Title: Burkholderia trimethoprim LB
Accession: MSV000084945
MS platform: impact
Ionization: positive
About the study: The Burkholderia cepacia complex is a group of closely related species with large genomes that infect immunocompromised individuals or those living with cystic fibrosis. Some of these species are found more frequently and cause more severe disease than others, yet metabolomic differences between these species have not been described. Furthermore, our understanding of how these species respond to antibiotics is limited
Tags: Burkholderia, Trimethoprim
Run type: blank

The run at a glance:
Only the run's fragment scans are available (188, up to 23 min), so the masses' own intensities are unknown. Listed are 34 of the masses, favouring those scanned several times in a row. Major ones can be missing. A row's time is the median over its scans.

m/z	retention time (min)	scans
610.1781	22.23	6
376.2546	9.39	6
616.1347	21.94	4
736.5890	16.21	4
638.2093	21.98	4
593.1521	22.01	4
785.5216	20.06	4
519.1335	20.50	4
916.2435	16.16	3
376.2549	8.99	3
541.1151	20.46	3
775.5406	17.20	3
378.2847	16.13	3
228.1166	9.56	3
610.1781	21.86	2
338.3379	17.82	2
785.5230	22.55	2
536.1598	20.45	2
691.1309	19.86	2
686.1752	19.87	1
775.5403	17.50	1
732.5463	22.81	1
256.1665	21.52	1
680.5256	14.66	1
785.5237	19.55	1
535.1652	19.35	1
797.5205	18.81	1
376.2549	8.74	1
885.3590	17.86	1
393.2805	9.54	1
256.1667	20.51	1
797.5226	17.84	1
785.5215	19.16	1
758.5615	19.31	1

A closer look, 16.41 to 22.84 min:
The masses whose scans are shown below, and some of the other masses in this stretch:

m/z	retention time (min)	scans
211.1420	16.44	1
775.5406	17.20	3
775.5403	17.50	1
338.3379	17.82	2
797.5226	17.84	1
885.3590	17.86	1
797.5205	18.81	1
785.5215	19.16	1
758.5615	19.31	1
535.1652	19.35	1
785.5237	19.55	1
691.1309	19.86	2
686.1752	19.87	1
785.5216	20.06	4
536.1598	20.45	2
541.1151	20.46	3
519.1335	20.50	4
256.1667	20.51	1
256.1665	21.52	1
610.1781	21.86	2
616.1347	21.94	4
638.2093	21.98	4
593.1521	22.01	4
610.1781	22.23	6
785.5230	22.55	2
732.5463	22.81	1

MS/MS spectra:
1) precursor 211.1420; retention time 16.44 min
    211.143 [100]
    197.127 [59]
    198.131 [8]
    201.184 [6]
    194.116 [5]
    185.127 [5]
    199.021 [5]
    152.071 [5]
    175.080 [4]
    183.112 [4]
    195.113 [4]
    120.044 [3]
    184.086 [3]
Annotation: Ranked ion formulas (unconfirmed): C11H19N2O2+ 0.65. The first would be C11H18N2O2 as [M+H]+. Assuming C11H19N2O2+: assigned ions: 197.127 C10H17N2O2+, 195.113 C10H15N2O2+, 194.116 C11H16NO2+, 185.127 C9H17N2O2+, 183.112 C9H15N2O2+, 152.071 C8H10NO2+. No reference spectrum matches.

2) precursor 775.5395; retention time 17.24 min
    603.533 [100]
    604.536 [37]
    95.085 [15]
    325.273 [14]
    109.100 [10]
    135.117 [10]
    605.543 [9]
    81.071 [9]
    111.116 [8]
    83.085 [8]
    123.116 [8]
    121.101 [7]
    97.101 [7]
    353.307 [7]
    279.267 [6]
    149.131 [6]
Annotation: Ion C42H80O10P+, likely [M+H]+ of C42H79O10P; structure open. (p = 1.00).
Fragment ions: 81.071 C6H9+; 83.085 C6H11+; 95.085 C7H11+; 97.101 C7H13+; 109.100 C8H13+; 111.116 C8H15+; 121.101 C9H13+; 123.116 C9H15+; 135.117 C10H15+; 149.131 C11H17+; 279.267 C19H35O+; 325.273 C20H37O3+; 353.307 C22H41O3+; 603.533 C39H71O4+

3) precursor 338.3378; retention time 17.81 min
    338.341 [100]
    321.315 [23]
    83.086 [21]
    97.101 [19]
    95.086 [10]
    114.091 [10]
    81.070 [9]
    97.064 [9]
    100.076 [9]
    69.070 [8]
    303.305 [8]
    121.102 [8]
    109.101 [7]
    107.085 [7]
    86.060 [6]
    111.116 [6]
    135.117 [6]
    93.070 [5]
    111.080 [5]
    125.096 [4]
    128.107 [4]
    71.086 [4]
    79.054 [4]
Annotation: Ion formula probably C22H44NO+. (p = 0.80).
Fragment ions: 69.070 C5H9+; 71.086 C5H11+; 79.054 C6H7+; 81.070 C6H9+; 83.086 C6H11+; 86.060 C4H8NO+; 93.070 C7H9+; 95.086 C7H11+; 97.064 C6H9O+; 97.101 C7H13+; 100.076 C5H10NO+; 107.085 C8H11+; 109.101 C8H13+; 111.080 C7H11O+; 111.116 C8H15+; 114.091 C6H12NO+; 121.102 C9H13+; 125.096 C8H13O+; 128.107 C7H14NO+; 135.117 C10H15+; 303.305 C22H39+; 321.315 C22H41O+; 338.341 precursor

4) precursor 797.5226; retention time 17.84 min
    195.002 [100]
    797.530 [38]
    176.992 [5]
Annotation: Ion formula probably C42H79NaO10P+.
Fragment ions: 176.992 C3H7NaO5P+; 195.002 C3H9NaO6P+; 797.530 precursor

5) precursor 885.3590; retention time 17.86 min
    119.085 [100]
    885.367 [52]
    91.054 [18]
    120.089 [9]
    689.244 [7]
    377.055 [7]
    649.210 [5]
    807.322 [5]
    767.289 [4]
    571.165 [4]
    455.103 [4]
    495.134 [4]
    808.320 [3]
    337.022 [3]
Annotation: Ion formula probably C53H59O8P2+. A better scan would help confirm this. (p = 0.66).
Structure candidates for C53H58O8P2 [M+H]+, most likely first: CC(C)(c1ccccc1)c1ccc(OP2(=O)OCC3(CO2)COP(=O)(Oc2ccc(C(C)(C)c4ccccc4)cc2C(C)(C)c2ccccc2)OC3)c(C(C)(C)c2ccccc2)c1 (0.36); not listed (0.64)
Fragment ions: 91.054 C7H7+; 119.085 C9H11+; 807.322 C47H53O8P2+; 885.367 precursor

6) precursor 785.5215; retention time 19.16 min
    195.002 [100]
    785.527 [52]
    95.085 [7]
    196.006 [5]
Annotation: Ion formula probably C41H79NaO10P+.
Fragment ions: 95.085 C7H11+; 195.002 C3H9NaO6P+; 785.527 precursor

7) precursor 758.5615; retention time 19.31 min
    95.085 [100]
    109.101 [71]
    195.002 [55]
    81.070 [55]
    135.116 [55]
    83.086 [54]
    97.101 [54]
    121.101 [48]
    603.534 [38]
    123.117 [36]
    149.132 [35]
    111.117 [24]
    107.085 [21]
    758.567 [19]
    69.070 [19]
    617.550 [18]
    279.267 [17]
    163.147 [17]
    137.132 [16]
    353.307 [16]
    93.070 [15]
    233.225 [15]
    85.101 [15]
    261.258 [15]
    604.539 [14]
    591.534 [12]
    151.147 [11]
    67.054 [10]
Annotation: Ion C42H81NO8P+, likely [M+H]+ of C42H80NO8P; structure open. (p = 0.98).
Fragment ions: 67.054 C5H7+; 69.070 C5H9+; 81.070 C6H9+; 83.086 C6H11+; 85.101 C6H13+; 93.070 C7H9+; 95.085 C7H11+; 97.101 C7H13+; 107.085 C8H11+; 109.101 C8H13+; 111.117 C8H15+; 121.101 C9H13+; 123.117 C9H15+; 135.116 C10H15+; 137.132 C10H17+; 149.132 C11H17+; 151.147 C11H19+; 163.147 C12H19+; 233.225 C17H29+; 261.258 C19H33+; 279.267 C19H35O+; 591.534 C38H71O4+; 603.534 C39H71O4+; 617.550 C40H73O4+; 758.567 precursor

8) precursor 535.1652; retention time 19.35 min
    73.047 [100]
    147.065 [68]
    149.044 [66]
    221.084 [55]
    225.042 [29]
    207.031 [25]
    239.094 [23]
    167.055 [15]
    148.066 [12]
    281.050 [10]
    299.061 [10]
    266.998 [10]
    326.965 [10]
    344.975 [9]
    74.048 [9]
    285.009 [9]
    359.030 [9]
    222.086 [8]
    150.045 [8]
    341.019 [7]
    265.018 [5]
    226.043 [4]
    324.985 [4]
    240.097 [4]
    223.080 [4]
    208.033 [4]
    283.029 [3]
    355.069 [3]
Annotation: Likely siloxane background ion. (p = 0.95)

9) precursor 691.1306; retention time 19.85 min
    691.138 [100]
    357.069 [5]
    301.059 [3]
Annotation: Likely siloxane background ion. A better scan would help confirm this. (p = 0.93)

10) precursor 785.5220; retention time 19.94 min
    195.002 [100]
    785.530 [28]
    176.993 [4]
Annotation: Ion formula probably C41H79NaO10P+.
Fragment ions: 195.002 C3H9NaO6P+; 785.530 precursor

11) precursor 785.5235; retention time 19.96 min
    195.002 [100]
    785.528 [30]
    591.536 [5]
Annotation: Ion formula probably C41H79NaO10P+.
Fragment ions: 195.002 C3H9NaO6P+; 785.528 precursor

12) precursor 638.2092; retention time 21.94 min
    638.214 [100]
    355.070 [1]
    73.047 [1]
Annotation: Likely siloxane background ion. (p = 0.95)

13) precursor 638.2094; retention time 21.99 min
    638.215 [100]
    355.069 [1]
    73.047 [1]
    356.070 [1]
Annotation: Likely siloxane background ion. A better scan would help confirm this. (p = 0.93)

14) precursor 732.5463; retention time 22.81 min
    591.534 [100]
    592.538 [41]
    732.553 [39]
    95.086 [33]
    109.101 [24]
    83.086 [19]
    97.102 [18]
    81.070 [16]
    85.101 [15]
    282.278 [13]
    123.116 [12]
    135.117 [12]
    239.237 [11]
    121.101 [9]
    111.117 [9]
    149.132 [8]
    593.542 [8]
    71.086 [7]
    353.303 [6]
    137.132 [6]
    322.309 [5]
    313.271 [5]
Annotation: Ion C40H79NO8P+, likely [M+H]+ of C40H78NO8P; structure open. (p = 0.99).
Fragment ions: 71.086 C5H11+; 81.070 C6H9+; 83.086 C6H11+; 85.101 C6H13+; 95.086 C7H11+; 97.102 C7H13+; 109.101 C8H13+; 111.117 C8H15+; 121.101 C9H13+; 123.116 C9H15+; 135.117 C10H15+; 137.132 C10H17+; 149.132 C11H17+; 239.237 C16H31O+; 282.278 C18H36NO+; 313.271 C19H37O3+; 322.309 C21H40NO+; 353.303 C22H41O3+; 591.534 C38H71O4+; 732.553 precursor

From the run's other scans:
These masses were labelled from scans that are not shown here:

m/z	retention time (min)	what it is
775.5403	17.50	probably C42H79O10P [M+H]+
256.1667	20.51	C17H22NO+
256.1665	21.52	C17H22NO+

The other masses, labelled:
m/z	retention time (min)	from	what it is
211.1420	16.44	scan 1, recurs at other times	unknown (perhaps background, or a peak's tail)
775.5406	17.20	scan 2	probably C42H79O10P [M+H]+
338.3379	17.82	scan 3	tentatively C22H44NO+
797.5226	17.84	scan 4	tentatively C42H79NaO10P+
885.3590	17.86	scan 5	tentatively C53H59O8P2+
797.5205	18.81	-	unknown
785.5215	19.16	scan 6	tentatively C41H79NaO10P+
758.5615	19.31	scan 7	probably C42H80NO8P [M+H]+
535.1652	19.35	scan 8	probably a siloxane background ion
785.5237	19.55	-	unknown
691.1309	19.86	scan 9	probably a siloxane background ion
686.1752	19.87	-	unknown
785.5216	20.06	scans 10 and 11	tentatively C41H79NaO10P+
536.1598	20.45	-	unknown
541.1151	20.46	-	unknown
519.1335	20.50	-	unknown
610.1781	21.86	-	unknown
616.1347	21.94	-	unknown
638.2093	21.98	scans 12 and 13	probably a siloxane background ion
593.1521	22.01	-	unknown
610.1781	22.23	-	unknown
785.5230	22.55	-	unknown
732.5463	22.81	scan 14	probably C40H78NO8P [M+H]+